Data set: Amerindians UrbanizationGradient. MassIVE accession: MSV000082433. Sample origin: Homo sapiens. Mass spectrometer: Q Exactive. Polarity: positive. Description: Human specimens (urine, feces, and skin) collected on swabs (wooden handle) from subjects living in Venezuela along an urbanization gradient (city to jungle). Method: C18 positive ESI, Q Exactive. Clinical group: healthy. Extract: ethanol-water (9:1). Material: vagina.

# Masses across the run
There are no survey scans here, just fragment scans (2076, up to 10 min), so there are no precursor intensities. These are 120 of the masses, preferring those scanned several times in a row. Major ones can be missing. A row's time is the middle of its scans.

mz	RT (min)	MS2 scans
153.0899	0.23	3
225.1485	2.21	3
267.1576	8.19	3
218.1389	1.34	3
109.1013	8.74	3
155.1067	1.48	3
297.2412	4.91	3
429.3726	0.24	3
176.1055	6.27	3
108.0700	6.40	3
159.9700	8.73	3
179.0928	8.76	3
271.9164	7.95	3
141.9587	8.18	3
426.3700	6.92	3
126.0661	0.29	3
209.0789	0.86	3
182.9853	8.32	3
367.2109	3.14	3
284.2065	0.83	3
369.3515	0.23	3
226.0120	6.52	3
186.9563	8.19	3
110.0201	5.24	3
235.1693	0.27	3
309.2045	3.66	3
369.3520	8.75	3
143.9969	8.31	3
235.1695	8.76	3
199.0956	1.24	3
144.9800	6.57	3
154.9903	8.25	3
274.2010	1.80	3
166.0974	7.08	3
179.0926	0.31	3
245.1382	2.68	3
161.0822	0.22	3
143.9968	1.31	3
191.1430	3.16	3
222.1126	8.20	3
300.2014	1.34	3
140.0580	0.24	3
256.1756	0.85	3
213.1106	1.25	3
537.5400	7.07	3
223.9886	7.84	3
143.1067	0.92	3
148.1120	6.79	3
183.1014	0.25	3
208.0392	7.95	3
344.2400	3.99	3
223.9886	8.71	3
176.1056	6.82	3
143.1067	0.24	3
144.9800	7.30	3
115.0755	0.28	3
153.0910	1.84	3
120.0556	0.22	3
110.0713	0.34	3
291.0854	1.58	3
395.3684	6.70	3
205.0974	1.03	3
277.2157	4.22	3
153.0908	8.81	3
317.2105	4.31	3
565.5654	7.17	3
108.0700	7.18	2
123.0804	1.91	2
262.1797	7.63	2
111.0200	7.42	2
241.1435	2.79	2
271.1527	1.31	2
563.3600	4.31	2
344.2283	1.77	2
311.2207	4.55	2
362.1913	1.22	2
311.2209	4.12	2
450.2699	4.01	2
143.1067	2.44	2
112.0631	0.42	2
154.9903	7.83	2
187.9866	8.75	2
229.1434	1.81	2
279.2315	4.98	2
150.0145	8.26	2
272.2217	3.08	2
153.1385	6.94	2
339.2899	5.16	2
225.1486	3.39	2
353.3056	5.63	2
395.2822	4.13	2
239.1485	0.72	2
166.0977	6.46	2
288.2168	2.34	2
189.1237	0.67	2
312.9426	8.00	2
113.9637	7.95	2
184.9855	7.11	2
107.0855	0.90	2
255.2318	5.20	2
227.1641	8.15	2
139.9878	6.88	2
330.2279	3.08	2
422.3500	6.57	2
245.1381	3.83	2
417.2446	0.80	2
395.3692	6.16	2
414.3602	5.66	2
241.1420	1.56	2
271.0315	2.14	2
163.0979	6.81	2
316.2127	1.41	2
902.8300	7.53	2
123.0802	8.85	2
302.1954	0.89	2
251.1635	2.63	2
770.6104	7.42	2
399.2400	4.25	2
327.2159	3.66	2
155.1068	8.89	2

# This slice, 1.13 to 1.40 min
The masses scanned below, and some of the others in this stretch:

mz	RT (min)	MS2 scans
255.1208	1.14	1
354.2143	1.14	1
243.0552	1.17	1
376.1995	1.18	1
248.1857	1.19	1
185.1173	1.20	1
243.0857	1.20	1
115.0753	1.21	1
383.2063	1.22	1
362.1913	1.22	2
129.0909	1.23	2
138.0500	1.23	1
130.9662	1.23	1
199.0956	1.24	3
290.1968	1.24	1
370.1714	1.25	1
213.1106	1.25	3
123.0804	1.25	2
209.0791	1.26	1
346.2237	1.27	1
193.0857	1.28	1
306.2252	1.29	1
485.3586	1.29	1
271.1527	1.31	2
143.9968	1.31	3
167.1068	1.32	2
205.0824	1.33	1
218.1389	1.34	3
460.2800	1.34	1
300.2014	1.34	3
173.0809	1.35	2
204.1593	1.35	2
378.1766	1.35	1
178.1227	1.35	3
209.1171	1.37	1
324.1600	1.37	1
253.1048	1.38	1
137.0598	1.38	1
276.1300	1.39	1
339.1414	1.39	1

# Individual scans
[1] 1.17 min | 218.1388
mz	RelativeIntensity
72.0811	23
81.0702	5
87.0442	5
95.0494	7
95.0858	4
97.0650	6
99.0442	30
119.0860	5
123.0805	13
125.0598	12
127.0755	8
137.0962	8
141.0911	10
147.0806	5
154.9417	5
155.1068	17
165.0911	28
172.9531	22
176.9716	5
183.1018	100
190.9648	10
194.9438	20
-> Composition C10H20NO4+; not identified further.
Peak formulas, by exact mass:
81.0702 C6H9+
87.0442 C4H7O2+
95.0494 C6H7O+
95.0858 C7H11+
97.0650 C6H9O+
99.0442 C5H7O2+
119.0860 C9H11+
125.0598 C7H9O2+
127.0755 C7H11O2+
137.0962 C9H13O+
141.0911 C8H13O2+
147.0806 C10H11O+
155.1068 C9H15O2+
165.0911 C10H13O2+
183.1018 C10H15O3+

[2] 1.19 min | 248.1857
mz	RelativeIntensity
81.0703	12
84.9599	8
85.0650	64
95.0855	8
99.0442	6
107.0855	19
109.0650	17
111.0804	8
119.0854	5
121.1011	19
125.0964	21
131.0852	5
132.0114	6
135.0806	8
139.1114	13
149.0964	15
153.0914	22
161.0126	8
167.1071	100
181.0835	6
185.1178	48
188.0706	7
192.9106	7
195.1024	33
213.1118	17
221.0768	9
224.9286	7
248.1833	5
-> C12H26NO4+; most likely C12H22O4 as [M+NH4]+. No structure assigned.
Peak formulas, by exact mass:
81.0703 C6H9+
85.0650 C5H9O+
95.0855 C7H11+
99.0442 C5H7O2+
107.0855 C8H11+
109.0650 C7H9O+
111.0804 C7H11O+
119.0854 C9H11+
131.0852 C10H11+
135.0806 C9H11O+
139.1114 C9H15O+
149.0964 C10H13O+
153.0914 C9H13O2+
167.1071 C10H15O2+
185.1178 C10H17O3+
248.1833 C12H26NO4+ (precursor)

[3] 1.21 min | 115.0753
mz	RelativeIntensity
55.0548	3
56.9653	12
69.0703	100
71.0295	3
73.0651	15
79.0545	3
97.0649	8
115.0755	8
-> C6H11O2+; most likely C6H10O2 as [M+H]+. No structure assigned. Class: Lactones.
Chance of each structure for C6H10O2 [M+H]+:
27% Caprolactone, O=C1CCCCCO1
5% 5-Hexanolide, CC1CCCC(=O)O1
4% Gamma-Caprolactone, CCC1CCC(=O)O1
64% not listed
Peak formulas, by exact mass:
69.0703 C5H9+
73.0651 C4H9O+
97.0649 C6H9O+
115.0755 C6H11O2+ (precursor)

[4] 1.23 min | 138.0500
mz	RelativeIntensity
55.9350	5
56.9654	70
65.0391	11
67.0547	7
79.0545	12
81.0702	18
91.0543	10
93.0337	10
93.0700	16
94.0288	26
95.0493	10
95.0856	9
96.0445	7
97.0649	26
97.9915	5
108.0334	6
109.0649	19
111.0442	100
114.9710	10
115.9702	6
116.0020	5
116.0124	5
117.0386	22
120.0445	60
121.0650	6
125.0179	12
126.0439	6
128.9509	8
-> By mass alone: 93.0700 C7H9+, 91.0543 C7H7+, 79.0545 C6H7+, 67.0547 C5H7+, 65.0391 C5H5+.

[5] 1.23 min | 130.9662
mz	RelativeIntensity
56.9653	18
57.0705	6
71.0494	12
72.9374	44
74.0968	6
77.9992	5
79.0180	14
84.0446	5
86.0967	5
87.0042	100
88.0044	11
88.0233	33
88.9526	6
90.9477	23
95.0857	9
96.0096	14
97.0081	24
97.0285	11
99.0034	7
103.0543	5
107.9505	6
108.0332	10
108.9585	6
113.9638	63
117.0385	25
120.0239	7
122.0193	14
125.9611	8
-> Reads as iron adduct ion (FeC2H5NO2+).

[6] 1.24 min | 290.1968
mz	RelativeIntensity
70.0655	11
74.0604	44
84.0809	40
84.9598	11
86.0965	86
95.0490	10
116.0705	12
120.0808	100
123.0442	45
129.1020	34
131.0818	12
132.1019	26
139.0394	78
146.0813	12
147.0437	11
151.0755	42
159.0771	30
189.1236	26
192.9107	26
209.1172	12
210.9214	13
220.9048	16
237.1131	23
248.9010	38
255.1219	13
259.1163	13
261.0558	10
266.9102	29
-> By mass alone: 146.0813 C6H12NO3+, 116.0705 C5H10NO2+, 86.0965 C5H12N+, 84.0809 C5H10N+, 74.0604 C3H8NO+, 70.0655 C4H8N+.

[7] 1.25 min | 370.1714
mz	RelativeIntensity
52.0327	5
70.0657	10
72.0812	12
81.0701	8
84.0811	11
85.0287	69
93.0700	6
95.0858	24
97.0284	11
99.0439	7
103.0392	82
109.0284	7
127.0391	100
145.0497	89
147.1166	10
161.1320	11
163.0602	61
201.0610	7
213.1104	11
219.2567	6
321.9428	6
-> C14H28NO10+; most likely C14H24O10 as [M+NH4]+. No structure assigned. Class: Saccharolipids.
Chance of each structure for C14H24O10 [M+NH4]+:
23% CCOC1OC(COC(=O)CC(C)(O)CC(=O)O)C(O)C(O)C1O
7% CCOC1OC(CO)C(OC(=O)CC(C)(O)CC(=O)O)C(O)C1O
70% not listed
Peak formulas, by exact mass:
81.0701 C6H9+
85.0287 C4H5O2+
93.0700 C7H9+
95.0858 C7H11+
97.0284 C5H5O2+
99.0439 C5H7O2+
103.0392 C4H7O3+
109.0284 C6H5O2+
127.0391 C6H7O3+
145.0497 C6H9O4+
147.1166 C11H15+
161.1320 C12H17+
163.0602 C6H11O5+
201.0610 C5H13O8+

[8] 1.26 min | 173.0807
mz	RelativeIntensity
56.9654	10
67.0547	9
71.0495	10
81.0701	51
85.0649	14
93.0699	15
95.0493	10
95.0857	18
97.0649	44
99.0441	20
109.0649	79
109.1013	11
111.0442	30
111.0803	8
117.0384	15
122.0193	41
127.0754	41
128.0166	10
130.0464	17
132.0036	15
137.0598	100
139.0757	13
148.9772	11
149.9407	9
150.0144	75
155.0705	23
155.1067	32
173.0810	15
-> Composition C8H13O4+; not identified further.
Peak formulas, by exact mass:
67.0547 C5H7+
71.0495 C4H7O+
81.0701 C6H9+
85.0649 C5H9O+
93.0699 C7H9+
95.0493 C6H7O+
95.0857 C7H11+
97.0649 C6H9O+
99.0441 C5H7O2+
109.0649 C7H9O+
111.0442 C6H7O2+
111.0803 C7H11O+
127.0754 C7H11O2+
137.0598 C8H9O2+
155.0705 C8H11O3+
173.0810 C8H13O4+ (precursor)

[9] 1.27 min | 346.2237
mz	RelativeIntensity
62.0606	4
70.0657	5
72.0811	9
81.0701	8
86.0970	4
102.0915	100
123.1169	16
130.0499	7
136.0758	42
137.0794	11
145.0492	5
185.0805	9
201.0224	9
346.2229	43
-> C17H32NO6+; most likely C17H31NO6 as [M+H]+. No structure assigned. A better scan would help confirm this.
Chance of each structure for C17H31NO6 [M+H]+:
13% CC1(C)CC(OC(=O)CCC(=O)OCCO)CC(C)(C)N1CCO (in silico)
4% CC1(C)CC(OCCOC(=O)CCC(=O)O)CC(C)(C)N1CCO (in silico)
83% not listed
Peak formulas, by exact mass:
62.0606 C2H8NO+
70.0657 C4H8N+
72.0811 C4H10N+
81.0701 C6H9+
102.0915 C5H12NO+
123.1169 C9H15+
130.0499 C5H8NO3+
136.0758 C8H10NO+
145.0492 C6H9O4+
185.0805 C9H13O4+
346.2229 C17H32NO6+ (precursor)

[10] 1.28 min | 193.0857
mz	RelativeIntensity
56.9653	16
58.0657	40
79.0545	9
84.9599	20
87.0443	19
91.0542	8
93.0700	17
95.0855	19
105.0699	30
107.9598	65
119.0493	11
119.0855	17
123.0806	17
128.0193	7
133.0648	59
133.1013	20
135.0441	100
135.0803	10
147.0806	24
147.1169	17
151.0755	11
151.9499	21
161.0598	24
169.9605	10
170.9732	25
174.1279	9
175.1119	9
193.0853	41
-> Composition C11H13O3+; not identified further.
Peak formulas, by exact mass:
79.0545 C6H7+
87.0443 C4H7O2+
91.0542 C7H7+
93.0700 C7H9+
95.0855 C7H11+
105.0699 C8H9+
119.0493 C8H7O+
119.0855 C9H11+
133.0648 C9H9O+
135.0441 C8H7O2+
135.0803 C9H11O+
147.0806 C10H11O+
151.0755 C9H11O2+
161.0598 C10H9O2+
193.0853 C11H13O3+ (precursor)

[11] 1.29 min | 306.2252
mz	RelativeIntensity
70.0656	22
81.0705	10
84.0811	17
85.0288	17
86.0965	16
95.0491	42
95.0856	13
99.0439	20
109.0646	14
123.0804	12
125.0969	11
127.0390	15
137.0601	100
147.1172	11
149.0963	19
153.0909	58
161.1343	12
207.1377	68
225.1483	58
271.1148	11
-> By mass alone: 147.1172 C11H15+, 95.0856 C7H11+, 86.0965 C5H12N+, 85.0288 C4H5O2+, 84.0811 C5H10N+, 81.0705 C6H9+, 70.0656 C4H8N+.

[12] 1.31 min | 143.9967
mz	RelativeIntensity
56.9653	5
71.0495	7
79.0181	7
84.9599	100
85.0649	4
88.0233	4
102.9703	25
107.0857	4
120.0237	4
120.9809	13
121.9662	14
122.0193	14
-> Reads as inorganic or metal-containing ion.

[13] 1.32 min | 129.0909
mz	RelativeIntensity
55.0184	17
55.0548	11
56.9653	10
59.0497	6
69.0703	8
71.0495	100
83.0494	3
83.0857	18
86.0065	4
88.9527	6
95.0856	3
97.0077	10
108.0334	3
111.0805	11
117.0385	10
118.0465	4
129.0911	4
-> C7H13O2+; most likely C7H12O2 as [M+H]+. No structure assigned.
Peak formulas, by exact mass:
55.0184 C3H3O+
55.0548 C4H7+
59.0497 C3H7O+
69.0703 C5H9+
71.0495 C4H7O+
83.0857 C6H11+
111.0805 C7H11O+
129.0911 C7H13O2+ (precursor)

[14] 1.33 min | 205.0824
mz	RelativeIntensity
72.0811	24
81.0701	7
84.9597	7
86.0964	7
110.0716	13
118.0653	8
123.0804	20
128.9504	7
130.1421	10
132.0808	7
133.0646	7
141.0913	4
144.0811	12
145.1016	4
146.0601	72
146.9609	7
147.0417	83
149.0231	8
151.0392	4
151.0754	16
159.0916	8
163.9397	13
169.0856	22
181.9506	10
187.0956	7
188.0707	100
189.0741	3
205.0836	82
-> Best ion formula, uncertain: C10H14NaO3+. Some main peaks are unassigned, so the spectrum may be mixed.

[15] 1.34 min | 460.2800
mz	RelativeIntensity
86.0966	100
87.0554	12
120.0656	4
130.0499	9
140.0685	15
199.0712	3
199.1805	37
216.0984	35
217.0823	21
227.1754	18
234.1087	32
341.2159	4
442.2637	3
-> By mass alone: 130.0499 C5H8NO3+, 87.0554 C3H7N2O+, 86.0966 C5H12N+. Formula candidates: C25H38N3O5+, score 0.30.

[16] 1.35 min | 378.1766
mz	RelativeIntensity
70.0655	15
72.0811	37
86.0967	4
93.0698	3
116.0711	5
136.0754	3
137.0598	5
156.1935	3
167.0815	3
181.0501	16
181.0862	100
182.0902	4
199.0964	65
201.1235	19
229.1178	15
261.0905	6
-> Composition C16H28NO9+; not identified further.
Peak formulas, by exact mass:
137.0598 C8H9O2+
181.0501 C9H9O4+
181.0862 C10H13O3+
199.0964 C10H15O4+

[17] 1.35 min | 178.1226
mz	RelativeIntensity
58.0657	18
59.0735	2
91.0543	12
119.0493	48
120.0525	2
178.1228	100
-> Composition C11H16NO+; not identified further. Class: Benzene and substituted derivatives.
Chance of each structure for C11H16NO [M]+:
31% (3-formylphenyl)methyl-trimethylazanium, C[N+](C)(C)Cc1cccc(C=O)c1
27% (2-formylphenyl)methyl-trimethylazanium, C[N+](C)(C)Cc1ccccc1C=O
16% trimethyl(phenacyl)azanium, C[N+](C)(C)CC(=O)c1ccccc1
4% (4-formylphenyl)methyl-trimethylazanium, C[N+](C)(C)Cc1ccc(C=O)cc1
22% not listed
Peak formulas, by exact mass:
58.0657 C3H8N+
91.0543 C7H7+
119.0493 C8H7O+
178.1228 C11H16NO+ (precursor)

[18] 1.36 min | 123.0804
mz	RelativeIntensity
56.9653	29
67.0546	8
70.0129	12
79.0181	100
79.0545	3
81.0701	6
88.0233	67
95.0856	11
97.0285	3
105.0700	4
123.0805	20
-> C8H11O+; most likely C8H10O as [M+H]+. No structure assigned.
Peak formulas, by exact mass:
67.0546 C5H7+
79.0181 C5H3O+
81.0701 C6H9+
95.0856 C7H11+
105.0700 C8H9+

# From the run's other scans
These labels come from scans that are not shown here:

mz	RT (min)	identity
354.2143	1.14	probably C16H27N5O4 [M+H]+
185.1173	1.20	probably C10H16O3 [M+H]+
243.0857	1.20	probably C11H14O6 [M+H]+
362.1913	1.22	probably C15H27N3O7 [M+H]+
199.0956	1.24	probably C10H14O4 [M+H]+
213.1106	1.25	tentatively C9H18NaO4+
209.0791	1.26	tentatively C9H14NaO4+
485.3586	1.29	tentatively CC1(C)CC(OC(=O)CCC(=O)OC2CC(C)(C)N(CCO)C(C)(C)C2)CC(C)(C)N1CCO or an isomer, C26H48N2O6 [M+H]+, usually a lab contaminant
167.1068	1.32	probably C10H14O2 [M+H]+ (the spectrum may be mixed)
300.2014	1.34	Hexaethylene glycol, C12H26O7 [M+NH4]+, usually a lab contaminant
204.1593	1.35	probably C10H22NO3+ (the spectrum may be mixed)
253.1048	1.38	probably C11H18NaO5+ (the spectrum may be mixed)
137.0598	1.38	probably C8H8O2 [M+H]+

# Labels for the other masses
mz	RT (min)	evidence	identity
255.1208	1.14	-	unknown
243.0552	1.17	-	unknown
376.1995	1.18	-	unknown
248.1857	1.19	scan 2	probably C12H22O4 [M+NH4]+
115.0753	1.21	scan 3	probably C6H10O2 [M+H]+
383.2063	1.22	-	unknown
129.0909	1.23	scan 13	probably C7H12O2 [M+H]+
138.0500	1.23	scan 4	unknown
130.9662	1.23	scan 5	probably an iron adduct ion
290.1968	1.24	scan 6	unknown
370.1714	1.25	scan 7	probably C14H24O10 [M+NH4]+
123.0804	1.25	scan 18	probably C8H10O [M+H]+
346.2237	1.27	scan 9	probably C17H31NO6 [M+H]+
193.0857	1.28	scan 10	C11H13O3+
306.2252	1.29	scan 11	unknown
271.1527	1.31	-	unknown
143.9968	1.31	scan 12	probably an inorganic or metal-containing ion
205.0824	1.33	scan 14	tentatively C10H14NaO3+ (the spectrum may be mixed)
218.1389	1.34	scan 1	C10H20NO4+
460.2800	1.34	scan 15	unknown
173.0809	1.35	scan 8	C8H13O4+
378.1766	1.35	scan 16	C16H28NO9+
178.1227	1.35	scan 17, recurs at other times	C11H16NO+ (perhaps background, or a peak's tail)
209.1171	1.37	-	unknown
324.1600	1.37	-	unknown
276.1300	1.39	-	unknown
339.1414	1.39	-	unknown